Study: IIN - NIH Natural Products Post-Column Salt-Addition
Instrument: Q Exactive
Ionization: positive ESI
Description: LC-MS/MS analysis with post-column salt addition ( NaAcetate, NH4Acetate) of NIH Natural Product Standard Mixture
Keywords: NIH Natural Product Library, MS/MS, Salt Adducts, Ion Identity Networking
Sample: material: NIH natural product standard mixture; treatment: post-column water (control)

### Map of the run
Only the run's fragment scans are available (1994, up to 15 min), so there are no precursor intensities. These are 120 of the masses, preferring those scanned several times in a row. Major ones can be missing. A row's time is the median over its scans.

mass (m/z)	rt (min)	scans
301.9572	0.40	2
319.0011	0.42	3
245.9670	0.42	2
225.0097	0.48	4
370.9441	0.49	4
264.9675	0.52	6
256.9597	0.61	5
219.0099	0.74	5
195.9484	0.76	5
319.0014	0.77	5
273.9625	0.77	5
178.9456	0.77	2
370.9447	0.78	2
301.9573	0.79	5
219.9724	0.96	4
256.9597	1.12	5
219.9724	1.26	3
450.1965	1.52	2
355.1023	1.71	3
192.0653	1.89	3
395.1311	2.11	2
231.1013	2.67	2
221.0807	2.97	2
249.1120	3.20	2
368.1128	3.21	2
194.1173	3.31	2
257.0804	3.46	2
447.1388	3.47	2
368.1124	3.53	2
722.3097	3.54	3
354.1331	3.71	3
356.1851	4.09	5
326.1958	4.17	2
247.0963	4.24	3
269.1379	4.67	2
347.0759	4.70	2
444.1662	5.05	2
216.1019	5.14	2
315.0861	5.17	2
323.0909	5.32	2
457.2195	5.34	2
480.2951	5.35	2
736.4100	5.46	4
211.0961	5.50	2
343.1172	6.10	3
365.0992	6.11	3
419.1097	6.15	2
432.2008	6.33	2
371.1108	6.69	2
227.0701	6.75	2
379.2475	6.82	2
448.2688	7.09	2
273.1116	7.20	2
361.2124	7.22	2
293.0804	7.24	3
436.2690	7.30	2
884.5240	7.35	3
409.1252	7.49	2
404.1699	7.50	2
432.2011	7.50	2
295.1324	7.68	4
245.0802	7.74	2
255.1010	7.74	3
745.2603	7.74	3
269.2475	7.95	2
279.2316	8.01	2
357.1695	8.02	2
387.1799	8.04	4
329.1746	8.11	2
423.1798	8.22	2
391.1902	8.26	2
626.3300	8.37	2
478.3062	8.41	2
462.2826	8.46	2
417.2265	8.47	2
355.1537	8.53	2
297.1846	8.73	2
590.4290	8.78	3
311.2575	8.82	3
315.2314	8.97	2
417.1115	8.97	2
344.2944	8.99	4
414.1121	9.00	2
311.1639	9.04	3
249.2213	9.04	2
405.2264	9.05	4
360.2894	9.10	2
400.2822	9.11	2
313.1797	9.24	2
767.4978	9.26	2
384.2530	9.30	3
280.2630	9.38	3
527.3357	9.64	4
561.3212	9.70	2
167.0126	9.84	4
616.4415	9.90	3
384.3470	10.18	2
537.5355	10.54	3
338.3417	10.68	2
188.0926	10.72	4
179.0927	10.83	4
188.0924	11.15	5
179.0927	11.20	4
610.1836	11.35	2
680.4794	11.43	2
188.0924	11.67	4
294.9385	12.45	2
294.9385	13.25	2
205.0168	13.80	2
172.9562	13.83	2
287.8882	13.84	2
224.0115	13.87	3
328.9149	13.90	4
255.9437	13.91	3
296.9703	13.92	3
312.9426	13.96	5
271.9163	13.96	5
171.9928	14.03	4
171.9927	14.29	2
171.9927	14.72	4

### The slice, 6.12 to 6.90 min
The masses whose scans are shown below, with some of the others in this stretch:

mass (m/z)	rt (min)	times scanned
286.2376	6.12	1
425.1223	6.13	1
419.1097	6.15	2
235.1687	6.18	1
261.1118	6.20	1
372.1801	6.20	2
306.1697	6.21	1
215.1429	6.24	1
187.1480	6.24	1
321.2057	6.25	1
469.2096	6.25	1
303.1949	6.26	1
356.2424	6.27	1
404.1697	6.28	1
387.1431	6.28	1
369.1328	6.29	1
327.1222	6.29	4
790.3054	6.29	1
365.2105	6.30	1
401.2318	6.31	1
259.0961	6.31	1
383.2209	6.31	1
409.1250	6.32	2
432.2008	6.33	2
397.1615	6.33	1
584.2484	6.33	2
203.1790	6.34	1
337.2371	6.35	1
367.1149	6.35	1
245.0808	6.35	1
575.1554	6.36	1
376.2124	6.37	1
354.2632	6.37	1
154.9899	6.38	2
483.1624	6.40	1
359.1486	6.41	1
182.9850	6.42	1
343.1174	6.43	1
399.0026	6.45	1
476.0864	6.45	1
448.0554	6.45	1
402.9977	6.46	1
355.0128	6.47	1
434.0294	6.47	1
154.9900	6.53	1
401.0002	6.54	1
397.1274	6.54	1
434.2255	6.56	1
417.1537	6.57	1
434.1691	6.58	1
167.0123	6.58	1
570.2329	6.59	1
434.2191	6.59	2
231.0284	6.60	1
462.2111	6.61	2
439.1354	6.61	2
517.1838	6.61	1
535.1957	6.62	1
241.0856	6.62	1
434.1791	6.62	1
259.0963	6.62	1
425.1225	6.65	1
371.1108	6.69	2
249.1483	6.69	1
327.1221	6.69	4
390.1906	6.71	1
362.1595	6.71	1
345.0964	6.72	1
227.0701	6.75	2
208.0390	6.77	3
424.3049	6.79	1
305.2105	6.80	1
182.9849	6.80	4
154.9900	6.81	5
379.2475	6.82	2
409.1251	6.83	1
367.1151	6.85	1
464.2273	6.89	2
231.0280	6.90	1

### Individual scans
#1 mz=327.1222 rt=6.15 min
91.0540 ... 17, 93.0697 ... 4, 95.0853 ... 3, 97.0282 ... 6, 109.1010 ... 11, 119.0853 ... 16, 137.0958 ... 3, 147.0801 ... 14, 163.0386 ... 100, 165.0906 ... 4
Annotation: Putatively 7-[(E)-3-methyl-4-(4-methyl-5-oxo-2H-furan-2-yl)but-2-enoxy]chromen-2-one (C19H18O5, [M+H]+): CC(=CCOc1ccc2ccc(=O)oc2c1)CC1C=C(C)C(=O)O1. Compound class: Coumarins and derivatives.

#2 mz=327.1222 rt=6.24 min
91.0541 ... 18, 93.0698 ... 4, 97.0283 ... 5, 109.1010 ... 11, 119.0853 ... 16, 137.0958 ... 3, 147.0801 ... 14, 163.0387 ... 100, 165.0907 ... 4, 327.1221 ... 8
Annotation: [M+H]+, C19H18O5, CC(=CCOc1ccc2ccc(=O)oc2c1)CC1C=C(C)C(=O)O1, 7-[(E)-3-methyl-4-(4-methyl-5-oxo-2H-furan-2-yl)but-2-enoxy]chromen-2-one [level 2]. (Phenylpropanoids and polyketides / Coumarins and derivatives)

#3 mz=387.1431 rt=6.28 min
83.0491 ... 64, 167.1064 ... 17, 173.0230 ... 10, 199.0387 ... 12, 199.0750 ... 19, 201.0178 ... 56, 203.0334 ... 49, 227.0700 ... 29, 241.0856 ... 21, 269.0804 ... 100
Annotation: Assigned product ions: 269.0804 C16H13O4+, 83.0491 C5H7O+. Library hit: [3-hydroxy-3-methyl-1-(7-oxofuro[3,2-g]chromen-9-yl)oxybutan-2-yl] (Z)-2-methylbut-2-enoate; C21H22O7; [M+H]+; CC=C(C)C(=O)OC(COc1c2occc2cc2ccc(=O)oc12)C(C)(C)O. The spectrum does not separate it from [3-hydroxy-2-methyl-4-(7-oxofuro[3,2-g]chromen-9-yl)oxybutan-2-yl] (Z)-2-methylbut-2-enoate (CC=C(C)C(=O)OC(C)(C)C(O)COc1c2occc2cc2ccc(=O)oc12). Compound class: Phenylpropanoids and polyketides / Coumarins and derivatives.

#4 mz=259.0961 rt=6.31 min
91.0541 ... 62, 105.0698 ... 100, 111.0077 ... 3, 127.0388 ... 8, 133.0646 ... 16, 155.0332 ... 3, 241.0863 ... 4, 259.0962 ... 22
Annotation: Assigned ions: 105.0698 C8H9+, 91.0541 C7H7+. Formula C15H14O4, ion [M+H]+. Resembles 2',4',6'-Trihydroxydihydrochalcone (Oc1cc(O)cc(O)c1C(=O)CCc1ccccc1) but not peak for peak; possibly an isomer. Belongs to Linear 1,3-diarylpropanoids.

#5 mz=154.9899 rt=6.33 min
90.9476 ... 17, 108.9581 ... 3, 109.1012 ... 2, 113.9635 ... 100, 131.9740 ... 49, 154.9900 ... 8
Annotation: Reads as inorganic or metal-containing ion. Confidence 0.80.

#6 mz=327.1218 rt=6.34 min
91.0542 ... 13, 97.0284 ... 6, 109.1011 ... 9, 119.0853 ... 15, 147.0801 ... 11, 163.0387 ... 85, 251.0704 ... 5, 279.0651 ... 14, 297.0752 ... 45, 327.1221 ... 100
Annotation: Fragment formulas: 297.0752 C17H13O5+, 163.0387 C9H7O3+, 119.0853 C9H11+. Composition C19H19O5+; not identified further. May be an in-source fragment. Confidence 0.92.

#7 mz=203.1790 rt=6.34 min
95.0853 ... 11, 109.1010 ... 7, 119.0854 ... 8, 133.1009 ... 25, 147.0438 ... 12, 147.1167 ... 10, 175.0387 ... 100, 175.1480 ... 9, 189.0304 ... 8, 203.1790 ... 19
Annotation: Composition C15H23+; not identified further. This scan alone may not settle the call.

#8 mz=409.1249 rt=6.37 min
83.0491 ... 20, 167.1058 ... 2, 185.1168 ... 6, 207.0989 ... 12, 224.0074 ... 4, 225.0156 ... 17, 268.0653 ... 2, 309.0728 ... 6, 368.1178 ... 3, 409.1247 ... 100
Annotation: Elutes with scan 3, and the two masses fit one molecule, C21H22O7, as [M+H]+ there and [M+Na]+ here. Peaks explained: 309.0728 C16H14NaO5+, 225.0156 C11H6NaO4+, 207.0989 C10H16NaO3+, 185.1168 C10H17O3+, 167.1058 C10H15O2+, 83.0491 C5H7O+. C21H22O7, seen as [M+Na]+. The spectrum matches [3-hydroxy-3-methyl-1-(7-oxofuro[3,2-g]chromen-9-yl)oxybutan-2-yl] (Z)-2-methylbut-2-enoate, c1cc2cc3ccoc3c(OCC(OC(=O)C(C)=CC)C(C)(C)O)c2oc1=O (MSI level 2). Alternative with the same formula: [3-hydroxy-2-methyl-4-(7-oxofuro[3,2-g]chromen-9-yl)oxybutan-2-yl] (Z)-2-methylbut-2-enoate (CC=C(C)C(=O)OC(C)(C)C(O)COc1c2occc2cc2ccc(=O)oc12). Belongs to Phenylpropanoids and polyketides > Coumarins and derivatives.

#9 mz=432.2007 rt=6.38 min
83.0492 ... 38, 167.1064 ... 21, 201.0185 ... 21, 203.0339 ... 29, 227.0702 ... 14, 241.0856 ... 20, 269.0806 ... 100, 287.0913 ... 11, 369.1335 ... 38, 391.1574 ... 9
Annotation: Ion C23H30NO7+, likely [M+NH4]+ of C23H26O7; structure open. Confidence 0.99. Likely class: Coumarins and derivatives.
Ranked candidates for C23H26O7 [M+NH4]+: CC=C(C)C(=O)OC(COc1c2occc2cc2ccc(=O)oc12)C(C)(C)OCC (in silico) (17%); something else (83%)

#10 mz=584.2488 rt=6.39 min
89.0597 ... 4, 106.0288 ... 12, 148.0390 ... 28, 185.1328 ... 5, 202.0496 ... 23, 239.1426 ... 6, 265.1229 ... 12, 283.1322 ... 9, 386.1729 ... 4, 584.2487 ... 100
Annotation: Neutral formula C31H37NO10 ([M+H]+); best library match Pyripyropene A, SMILES C12(C)Oc3cc(-c4cccnc4)oc(=O)c3C(O)C1C1(C)CCC(OC(C)=O)C(C)(COC(C)=O)C1CC2OC(C)=O. Class: Steroids and steroid derivatives.

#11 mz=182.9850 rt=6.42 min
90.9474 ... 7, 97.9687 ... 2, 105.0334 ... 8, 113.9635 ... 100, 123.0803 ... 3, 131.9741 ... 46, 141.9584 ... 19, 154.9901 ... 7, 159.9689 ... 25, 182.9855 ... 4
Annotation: Reads as inorganic or metal-containing ion. Confidence 0.80.

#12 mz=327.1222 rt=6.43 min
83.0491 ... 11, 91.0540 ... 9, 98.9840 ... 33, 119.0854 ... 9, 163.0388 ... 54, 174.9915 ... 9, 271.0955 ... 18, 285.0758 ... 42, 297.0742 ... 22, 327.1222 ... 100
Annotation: Assigned ions: 297.0742 C17H13O5+, 285.0758 C16H13O5+, 163.0388 C9H7O3+. Composition C19H19O5+; not identified further. May be an in-source fragment. Confidence 0.97.

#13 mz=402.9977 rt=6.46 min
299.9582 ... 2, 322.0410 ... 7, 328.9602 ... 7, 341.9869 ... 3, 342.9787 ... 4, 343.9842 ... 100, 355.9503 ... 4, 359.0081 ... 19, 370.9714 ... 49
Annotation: Reads as inorganic or metal-containing ion. Confidence 0.80.

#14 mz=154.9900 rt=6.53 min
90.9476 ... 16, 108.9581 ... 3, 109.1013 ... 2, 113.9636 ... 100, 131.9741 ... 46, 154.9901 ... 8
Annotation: Reads as inorganic or metal-containing ion. Confidence 0.80.

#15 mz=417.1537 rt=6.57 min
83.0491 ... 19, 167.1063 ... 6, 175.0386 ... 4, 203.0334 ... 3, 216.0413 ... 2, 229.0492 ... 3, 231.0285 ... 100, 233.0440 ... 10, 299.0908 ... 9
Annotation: [M+H]+, C22H24O8, CC=C(C)C(=O)OC(COc1c2occc2c(OC)c2ccc(=O)oc12)C(C)(C)O, [3-hydroxy-1-(4-methoxy-7-oxofuro[3,2-g]chromen-9-yl)oxy-3-methylbutan-2-yl] (E)-2-methylbut-2-enoate [level 2]. Compound class: Phenylpropanoids and polyketides > Coumarins and derivatives.

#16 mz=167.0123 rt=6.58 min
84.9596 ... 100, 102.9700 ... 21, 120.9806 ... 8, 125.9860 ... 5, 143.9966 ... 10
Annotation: Reads as inorganic or metal-containing ion. Confidence 0.80.

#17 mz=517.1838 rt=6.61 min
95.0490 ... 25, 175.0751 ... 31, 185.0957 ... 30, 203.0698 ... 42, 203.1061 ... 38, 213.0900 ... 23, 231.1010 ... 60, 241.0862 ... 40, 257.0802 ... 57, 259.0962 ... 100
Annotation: Tentative composition C30H29O8+. Another ion of the same compound would help confirm this. Confidence 0.77.

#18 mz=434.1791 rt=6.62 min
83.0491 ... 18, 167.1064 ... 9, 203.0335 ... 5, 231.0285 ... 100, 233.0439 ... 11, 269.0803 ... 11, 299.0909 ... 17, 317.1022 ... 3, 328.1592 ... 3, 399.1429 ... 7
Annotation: Comes out with scan 15, and together they fit one molecule, C22H24O8, as [M+H]+ there and [M+NH4]+ here. Peaks explained: 231.0285 C12H7O5+, 83.0491 C5H7O+. Neutral formula C22H24O8 ([M+NH4]+); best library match [3-hydroxy-1-(4-methoxy-7-oxofuro[3,2-g]chromen-9-yl)oxy-3-methylbutan-2-yl] (E)-2-methylbut-2-enoate, SMILES CC=C(C)C(=O)OC(COc1c2occc2c(OC)c2ccc(=O)oc12)C(C)(C)O. Belongs to Phenylpropanoids and polyketides > Coumarins and derivatives.

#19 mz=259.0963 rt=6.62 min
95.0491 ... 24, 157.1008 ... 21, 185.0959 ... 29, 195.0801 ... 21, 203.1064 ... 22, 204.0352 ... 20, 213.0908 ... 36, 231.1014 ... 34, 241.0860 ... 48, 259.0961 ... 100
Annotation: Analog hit: Psilostachyin B | C=C1C(=O)OC2C1CCC(C)=C1CCC(=O)OC12C | [M+H]+ | delta -4.0313 | -H4. So [M+H]+ of C15H14O4. The formula is firmer than the structure.

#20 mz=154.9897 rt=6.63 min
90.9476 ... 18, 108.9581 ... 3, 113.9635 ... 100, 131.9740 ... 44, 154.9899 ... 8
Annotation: Reads as inorganic or metal-containing ion. Confidence 0.80.

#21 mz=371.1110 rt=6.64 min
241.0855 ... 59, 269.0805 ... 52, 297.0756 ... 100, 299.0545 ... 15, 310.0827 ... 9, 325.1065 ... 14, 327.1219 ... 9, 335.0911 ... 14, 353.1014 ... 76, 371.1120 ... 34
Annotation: Losses: H2O (water) to 353.1014, C3H6O2 (methyl acetate or propionic acid) to 297.0756. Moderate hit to 1-[(Z)-but-2-en-2-yl]-3,9-dihydroxy-4,7-dimethyl-6-oxobenzo[b][1,4]benzodioxepine-2-carboxylic acid, CC=C(C)c1c2c(c(C)c(O)c1C(=O)O)OC(=O)c1c(C)cc(O)cc1O2; C20H18O7 as [M+H]+. The formula is firmer than the structure. Class: Phenylpropanoids and polyketides > Depsides and depsidones.

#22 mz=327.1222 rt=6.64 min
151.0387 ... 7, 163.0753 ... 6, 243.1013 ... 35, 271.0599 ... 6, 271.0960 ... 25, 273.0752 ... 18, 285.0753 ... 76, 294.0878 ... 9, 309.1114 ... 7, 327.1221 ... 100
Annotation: Formula C19H18O5, ion [M+H]+. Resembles Unguinol (O=C1Oc2c(C)c(O)cc(C(C)=CC)c2Oc2cc(O)cc(C)c21) but not peak for peak; possibly an isomer. Compound class: Depsides and depsidones.

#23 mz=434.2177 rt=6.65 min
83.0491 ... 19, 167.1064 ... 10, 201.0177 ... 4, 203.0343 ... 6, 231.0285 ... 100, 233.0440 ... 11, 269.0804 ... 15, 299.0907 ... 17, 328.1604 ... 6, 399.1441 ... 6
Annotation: Ion C23H32NO7+, likely [M+NH4]+ of C23H28O7; structure open. Confidence 0.96. Likely class: Coumarins and derivatives.
Ranked candidates for C23H28O7 [M+NH4]+: CCOC(C)(C)C(COc1c2occc2cc2ccc(=O)oc12)OC(=O)CC(C)C (in silico) (16%); something else (84%)

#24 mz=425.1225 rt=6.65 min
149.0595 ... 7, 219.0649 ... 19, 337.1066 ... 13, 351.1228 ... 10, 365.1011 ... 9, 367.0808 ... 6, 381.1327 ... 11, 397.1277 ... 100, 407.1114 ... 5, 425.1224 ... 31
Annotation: Putatively Villol (C23H22O9, [M+H-H2O]+): C=C(C)C1Cc2c(cc(O)c3c2OC2C(O)Oc4cc(OC)c(OC)cc4C2(O)C3=O)O1. Compound class: Phenylpropanoids and polyketides > Isoflavonoids.

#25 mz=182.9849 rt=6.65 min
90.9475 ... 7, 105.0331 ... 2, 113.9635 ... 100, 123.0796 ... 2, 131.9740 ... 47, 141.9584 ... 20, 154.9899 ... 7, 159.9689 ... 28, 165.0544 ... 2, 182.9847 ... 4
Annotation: Reads as inorganic or metal-containing ion. Confidence 0.80.

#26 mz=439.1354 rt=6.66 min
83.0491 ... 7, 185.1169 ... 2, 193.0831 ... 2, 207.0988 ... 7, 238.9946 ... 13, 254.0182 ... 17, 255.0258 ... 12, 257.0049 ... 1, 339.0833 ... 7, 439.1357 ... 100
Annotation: Appears at about the same time as scan 15, and together they fit one molecule, C22H24O8, as [M+H]+ there and [M+Na]+ here. So this ion is probably C22H24NaO8+.
Ranked candidates for C22H24O8 [M+Na]+: CC=C(C)C(=O)OC(COc1c2occc2c(OC)c2ccc(=O)oc12)C(C)(C)O (27%); 7H-Furo[3,2-g][1]benzopyran, 2-butenoic acid deriv., CC=C(C)C(=O)OC(COc1c2ccoc2c(OC)c2oc(=O)ccc12)C(C)(C)O (25%); something else (48%)

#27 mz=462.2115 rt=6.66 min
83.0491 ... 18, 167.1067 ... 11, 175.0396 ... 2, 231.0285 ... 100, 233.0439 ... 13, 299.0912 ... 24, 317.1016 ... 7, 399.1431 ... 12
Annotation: Assigned ions: 299.0912 C17H15O5+, 233.0439 C12H9O5+, 231.0285 C12H7O5+, 83.0491 C5H7O+. Ion C24H32NO8+, likely [M+NH4]+ of C24H28O8; structure open. Confidence 0.99. Likely class: Coumarins and derivatives.
Ranked candidates for C24H28O8 [M+NH4]+: CC=C(C)C(=O)OC(COc1c2occc2c(OC)c2ccc(=O)oc12)C(C)(C)OCC (in silico) (20%); something else (80%)

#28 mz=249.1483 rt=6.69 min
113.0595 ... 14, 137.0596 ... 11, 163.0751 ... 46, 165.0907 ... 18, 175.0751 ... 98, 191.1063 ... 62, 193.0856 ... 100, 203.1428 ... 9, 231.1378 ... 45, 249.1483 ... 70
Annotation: Composition C15H21O3+; not identified further. Confidence 1.00.
Ranked candidates for C15H20O3 [M+H]+: CC=CCCc1cc(O)c2c(c1)OC(C)C2CO (16%); something else (84%)

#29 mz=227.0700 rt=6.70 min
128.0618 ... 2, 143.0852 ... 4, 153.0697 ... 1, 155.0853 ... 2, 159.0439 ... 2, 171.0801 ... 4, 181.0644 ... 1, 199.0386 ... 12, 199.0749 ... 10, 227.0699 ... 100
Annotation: Composition C14H11O3+; not identified further. Confidence 1.00. Likely class: Coumarins and derivatives. May be an in-source fragment.

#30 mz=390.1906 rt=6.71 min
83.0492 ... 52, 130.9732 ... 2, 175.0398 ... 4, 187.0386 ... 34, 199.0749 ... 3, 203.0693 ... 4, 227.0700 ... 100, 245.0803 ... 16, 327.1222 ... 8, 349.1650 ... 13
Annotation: Composition C21H28NO6+; not identified further. Confidence 1.00. Likely class: Coumarins and derivatives.

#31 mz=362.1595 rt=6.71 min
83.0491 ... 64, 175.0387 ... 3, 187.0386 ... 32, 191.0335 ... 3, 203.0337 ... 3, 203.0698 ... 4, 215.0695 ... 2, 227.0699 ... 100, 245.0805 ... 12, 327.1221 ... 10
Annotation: Fragment formulas: 327.1221 C19H19O5+, 245.0805 C14H13O4+, 227.0699 C14H11O3+, 187.0386 C11H7O3+, 83.0491 C5H7O+. Composition C19H24NO6+; not identified further. Confidence 1.00. Likely class: Coumarins and derivatives.

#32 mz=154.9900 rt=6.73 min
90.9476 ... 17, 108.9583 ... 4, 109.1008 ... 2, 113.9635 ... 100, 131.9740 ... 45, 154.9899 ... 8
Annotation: Reads as inorganic or metal-containing ion. Confidence 0.80.

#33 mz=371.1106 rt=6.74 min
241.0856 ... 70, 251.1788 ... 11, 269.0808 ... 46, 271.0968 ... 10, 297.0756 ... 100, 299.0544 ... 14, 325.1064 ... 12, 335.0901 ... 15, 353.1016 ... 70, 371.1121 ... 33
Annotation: The precursor loses H2O (water) to 353.1016, C3H6O2 (methyl acetate or propionic acid) to 297.0756. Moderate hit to 1-[(Z)-but-2-en-2-yl]-3,9-dihydroxy-4,7-dimethyl-6-oxobenzo[b][1,4]benzodioxepine-2-carboxylic acid, Oc1c(C)c2c(c(C(C)=CC)c1C(=O)O)Oc1cc(O)cc(C)c1C(=O)O2; C20H18O7 as [M+H]+. The formula is firmer than the structure. (Depsides and depsidones)

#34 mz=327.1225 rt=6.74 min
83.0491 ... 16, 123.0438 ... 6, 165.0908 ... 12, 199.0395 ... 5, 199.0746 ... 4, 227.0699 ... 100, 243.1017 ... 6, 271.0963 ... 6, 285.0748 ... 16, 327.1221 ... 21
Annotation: Composition C19H19O5+; not identified further. Confidence 1.00. Likely class: Coumarins and derivatives.

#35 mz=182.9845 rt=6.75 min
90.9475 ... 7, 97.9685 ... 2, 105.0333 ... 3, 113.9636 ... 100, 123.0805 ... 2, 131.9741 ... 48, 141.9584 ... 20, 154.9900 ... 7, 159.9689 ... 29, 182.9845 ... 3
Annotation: Reads as inorganic or metal-containing ion. Confidence 0.80.

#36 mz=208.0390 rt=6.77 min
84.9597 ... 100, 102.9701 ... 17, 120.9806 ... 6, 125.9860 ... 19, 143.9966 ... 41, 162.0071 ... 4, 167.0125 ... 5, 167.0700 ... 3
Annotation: Reads as inorganic or metal-containing ion. Confidence 0.80.

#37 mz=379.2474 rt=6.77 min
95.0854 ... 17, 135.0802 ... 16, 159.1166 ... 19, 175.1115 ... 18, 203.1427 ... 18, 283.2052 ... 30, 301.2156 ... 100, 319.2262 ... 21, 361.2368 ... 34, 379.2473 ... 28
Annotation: C22H34O5, seen as [M+H]+. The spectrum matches 5-[5-(acetyloxymethyl)-1,2,4a-trimethyl-7-oxo-3,4,8,8a-tetrahydro-2H-naphthalen-1-yl]-3-methylpentanoic acid, CC(=O)OCC1=CC(=O)CC2C1(C)CCC(C)C2(C)CCC(C)CC(=O)O (MSI level 2). Class: Lipids and lipid-like molecules / Prenol lipids.

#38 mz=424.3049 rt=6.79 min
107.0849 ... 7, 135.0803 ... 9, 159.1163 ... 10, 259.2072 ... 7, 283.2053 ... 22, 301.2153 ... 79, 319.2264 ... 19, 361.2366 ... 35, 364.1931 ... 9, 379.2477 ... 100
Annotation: Composition C24H42NO5+; not identified further. Confidence 0.92.

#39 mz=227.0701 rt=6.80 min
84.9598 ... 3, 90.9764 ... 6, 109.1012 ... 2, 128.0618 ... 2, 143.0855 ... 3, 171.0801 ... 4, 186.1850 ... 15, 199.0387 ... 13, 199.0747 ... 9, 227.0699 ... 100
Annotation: Ion C14H11O3+, likely [M+H]+ of C14H10O3; structure open. Confidence 0.76.

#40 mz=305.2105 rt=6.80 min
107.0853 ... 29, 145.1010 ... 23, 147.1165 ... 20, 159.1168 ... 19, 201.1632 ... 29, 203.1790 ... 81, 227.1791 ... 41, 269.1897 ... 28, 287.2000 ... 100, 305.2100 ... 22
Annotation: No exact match. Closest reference: 12,15-dihydroxy-7-methyl-8-oxabicyclo[11.3.0]hexadeca-2,10-dien-9-one, CC1CCCC=CC2CC(O)CC2C(O)C=CC(=O)O1 ([M+H-H2O]+ 263.1642), shifted by +42.0470 (+C3H6). Ion formula C19H29O3+. The scaffold is a hypothesis.

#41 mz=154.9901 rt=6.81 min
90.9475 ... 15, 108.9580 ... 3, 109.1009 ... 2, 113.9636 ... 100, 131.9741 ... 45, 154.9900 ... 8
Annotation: Reads as inorganic or metal-containing ion. Confidence 0.80.

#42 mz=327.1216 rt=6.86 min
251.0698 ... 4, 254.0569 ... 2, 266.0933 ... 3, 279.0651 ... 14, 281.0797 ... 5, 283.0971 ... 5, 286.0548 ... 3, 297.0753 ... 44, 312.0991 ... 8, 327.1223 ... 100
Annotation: Composition C19H19O5+; not identified further. Confidence 0.99.

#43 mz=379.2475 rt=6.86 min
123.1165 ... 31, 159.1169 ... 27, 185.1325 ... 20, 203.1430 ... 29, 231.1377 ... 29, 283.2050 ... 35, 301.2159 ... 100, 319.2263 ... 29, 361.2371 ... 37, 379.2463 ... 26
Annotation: Neutral losses: H2O (water) to 361.2371, C2H4O2 (acetic acid) to 319.2263. C22H34O5, [M+H]+: 5-[5-(acetyloxymethyl)-1,2,4a-trimethyl-7-oxo-3,4,8,8a-tetrahydro-2H-naphthalen-1-yl]-3-methylpentanoic acid or an isomer (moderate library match). CC(=O)OCC1=CC(=O)CC2C1(C)CCC(C)C2(C)CCC(C)CC(=O)O. Belongs to Prenol lipids.

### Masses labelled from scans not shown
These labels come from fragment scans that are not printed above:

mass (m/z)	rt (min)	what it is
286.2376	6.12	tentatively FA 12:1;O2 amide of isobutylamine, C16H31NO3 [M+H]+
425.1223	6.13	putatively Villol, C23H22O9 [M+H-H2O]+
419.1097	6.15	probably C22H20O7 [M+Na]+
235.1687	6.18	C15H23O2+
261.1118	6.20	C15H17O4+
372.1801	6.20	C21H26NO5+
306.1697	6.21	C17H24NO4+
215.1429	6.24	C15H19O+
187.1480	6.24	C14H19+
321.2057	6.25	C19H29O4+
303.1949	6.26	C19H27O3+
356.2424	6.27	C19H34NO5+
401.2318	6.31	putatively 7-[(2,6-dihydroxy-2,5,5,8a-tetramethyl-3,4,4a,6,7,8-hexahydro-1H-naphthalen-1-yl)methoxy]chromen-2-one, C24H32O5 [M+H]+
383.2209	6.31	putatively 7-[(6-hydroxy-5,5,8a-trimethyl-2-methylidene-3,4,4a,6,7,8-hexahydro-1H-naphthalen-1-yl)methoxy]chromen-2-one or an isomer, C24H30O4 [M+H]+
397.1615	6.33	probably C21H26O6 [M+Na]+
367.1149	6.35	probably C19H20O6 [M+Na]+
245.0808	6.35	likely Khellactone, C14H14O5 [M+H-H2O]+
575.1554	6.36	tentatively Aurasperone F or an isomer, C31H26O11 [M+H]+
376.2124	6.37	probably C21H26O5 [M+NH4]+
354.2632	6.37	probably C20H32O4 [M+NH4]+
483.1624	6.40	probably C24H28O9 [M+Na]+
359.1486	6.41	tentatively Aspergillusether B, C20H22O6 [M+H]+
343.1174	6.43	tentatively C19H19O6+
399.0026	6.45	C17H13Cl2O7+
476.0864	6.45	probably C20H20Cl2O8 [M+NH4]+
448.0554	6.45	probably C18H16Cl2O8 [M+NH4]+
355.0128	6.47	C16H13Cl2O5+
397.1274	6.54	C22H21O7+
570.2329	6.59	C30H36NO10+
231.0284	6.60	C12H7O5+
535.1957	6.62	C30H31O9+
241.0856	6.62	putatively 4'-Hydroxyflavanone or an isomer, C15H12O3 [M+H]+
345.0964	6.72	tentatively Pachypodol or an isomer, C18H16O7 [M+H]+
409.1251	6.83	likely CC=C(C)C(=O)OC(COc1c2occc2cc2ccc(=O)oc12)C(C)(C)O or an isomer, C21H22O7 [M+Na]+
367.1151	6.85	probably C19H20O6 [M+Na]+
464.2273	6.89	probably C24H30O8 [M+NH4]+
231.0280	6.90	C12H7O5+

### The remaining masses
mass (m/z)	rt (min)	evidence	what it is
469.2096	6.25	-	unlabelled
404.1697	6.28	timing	probably [M+NH4]+ of the molecule that gives 387.1431 (C21H22O7)
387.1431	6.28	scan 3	putatively [3-hydroxy-3-methyl-1-(7-oxofuro[3,2-g]chromen-9-yl)oxybutan-2-yl] (Z)-2-methylbut-2-enoate or an isomer, C21H22O7 [M+H]+
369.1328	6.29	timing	probably [M+H-H2O]+ of the molecule that gives 387.1431 (C21H22O7)
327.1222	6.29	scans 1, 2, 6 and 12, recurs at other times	putatively 7-[(E)-3-methyl-4-(4-methyl-5-oxo-2H-furan-2-yl)but-2-enoxy]chromen-2-one, C19H18O5 [M+H]+ (perhaps background, or a peak's tail)
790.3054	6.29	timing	probably [2M+NH4]+ of the molecule that gives 387.1431 (C21H22O7)
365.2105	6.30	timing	probably [M+H-H2O]+ of the molecule that gives 383.2209 (C24H30O4)
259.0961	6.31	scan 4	tentatively 2',4',6'-Trihydroxydihydrochalcone or an isomer, C15H14O4 [M+H]+
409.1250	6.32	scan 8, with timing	probably [M+Na]+ of the molecule that gives 387.1431 (C21H22O7)
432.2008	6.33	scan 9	probably C23H26O7 [M+NH4]+
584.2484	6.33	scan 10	putatively Pyripyropene A, C31H37NO10 [M+H]+
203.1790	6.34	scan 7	probably C15H23+
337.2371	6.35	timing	probably [M+H]+ of the molecule that gives 354.2632 (C20H32O4)
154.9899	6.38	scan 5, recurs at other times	probably an inorganic or metal-containing ion (perhaps background, or a peak's tail)
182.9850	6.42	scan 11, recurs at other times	probably an inorganic or metal-containing ion (perhaps background, or a peak's tail)
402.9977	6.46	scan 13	probably an inorganic or metal-containing ion
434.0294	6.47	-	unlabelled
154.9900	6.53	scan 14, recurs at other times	probably an inorganic or metal-containing ion (perhaps background, or a peak's tail)
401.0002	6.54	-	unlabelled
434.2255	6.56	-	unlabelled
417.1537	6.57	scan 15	putatively [3-hydroxy-1-(4-methoxy-7-oxofuro[3,2-g]chromen-9-yl)oxy-3-methylbutan-2-yl] (E)-2-methylbut-2-enoate, C22H24O8 [M+H]+
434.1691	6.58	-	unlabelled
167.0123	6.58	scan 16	probably an inorganic or metal-containing ion
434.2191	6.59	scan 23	probably C23H28O7 [M+NH4]+
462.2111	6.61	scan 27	probably C24H28O8 [M+NH4]+
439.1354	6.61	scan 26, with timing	probably [M+Na]+ of the molecule that gives 417.1537 (C22H24O8)
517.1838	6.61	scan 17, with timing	probably [2M+H]+ of the molecule that gives 259.0963 (C15H14O4)
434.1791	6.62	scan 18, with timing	probably [M+NH4]+ of the molecule that gives 417.1537 (C22H24O8)
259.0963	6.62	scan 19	probably C15H14O4 [M+H]+
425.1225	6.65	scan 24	putatively Villol, C23H22O9 [M+H-H2O]+
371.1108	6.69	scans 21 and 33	tentatively 1-[(Z)-but-2-en-2-yl]-3,9-dihydroxy-4,7-dimethyl-6-oxobenzo[b][1,4]benzodioxepine-2-carboxylic acid or an isomer, C20H18O7 [M+H]+
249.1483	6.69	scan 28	C15H21O3+
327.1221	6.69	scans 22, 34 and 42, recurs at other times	tentatively Unguinol or an isomer, C19H18O5 [M+H]+ (perhaps background, or a peak's tail)
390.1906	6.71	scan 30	C21H28NO6+
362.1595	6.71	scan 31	C19H24NO6+
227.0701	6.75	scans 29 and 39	probably C14H10O3 [M+H]+
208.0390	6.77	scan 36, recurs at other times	probably an inorganic or metal-containing ion (perhaps background, or a peak's tail)
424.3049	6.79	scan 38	C24H42NO5+
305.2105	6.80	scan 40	C19H29O3+
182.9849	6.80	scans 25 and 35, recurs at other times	probably an inorganic or metal-containing ion (perhaps background, or a peak's tail)
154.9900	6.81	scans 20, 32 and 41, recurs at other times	probably an inorganic or metal-containing ion (perhaps background, or a peak's tail)
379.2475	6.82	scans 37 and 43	putatively 5-[5-(acetyloxymethyl)-1,2,4a-trimethyl-7-oxo-3,4,8,8a-tetrahydro-2H-naphthalen-1-yl]-3-methylpentanoic acid, C22H34O5 [M+H]+

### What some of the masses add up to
- At 6.28 min, 5 masses probably come from one molecule, putatively [3-hydroxy-3-methyl-1-(7-oxofuro[3,2-g]chromen-9-yl)oxybutan-2-yl] (Z)-2-methylbut-2-enoate or an isomer (C21H22O7): 387.1431 [M+H]+, 409.1250 [M+Na]+, 404.1697 [M+NH4]+, 369.1328 [M+H-H2O]+ and 790.3054 [2M+NH4]+.
- At 6.31 min, 2 masses probably come from one molecule, putatively 7-[(6-hydroxy-5,5,8a-trimethyl-2-methylidene-3,4,4a,6,7,8-hexahydro-1H-naphthalen-1-yl)methoxy]chromen-2-one or an isomer (C24H30O4): 383.2209 [M+H]+ and 365.2105 [M+H-H2O]+.
- At 6.37 min, 2 masses probably come from one molecule, C20H32O4: 354.2632 [M+NH4]+ and 337.2371 [M+H]+.
- At 6.57 min, 3 masses probably come from one molecule, putatively [3-hydroxy-1-(4-methoxy-7-oxofuro[3,2-g]chromen-9-yl)oxy-3-methylbutan-2-yl] (E)-2-methylbut-2-enoate (C22H24O8): 417.1537 [M+H]+, 439.1354 [M+Na]+ and 434.1791 [M+NH4]+.
- At 6.62 min, 2 masses probably come from one molecule, C15H14O4: 259.0963 [M+H]+ and 517.1838 [2M+H]+.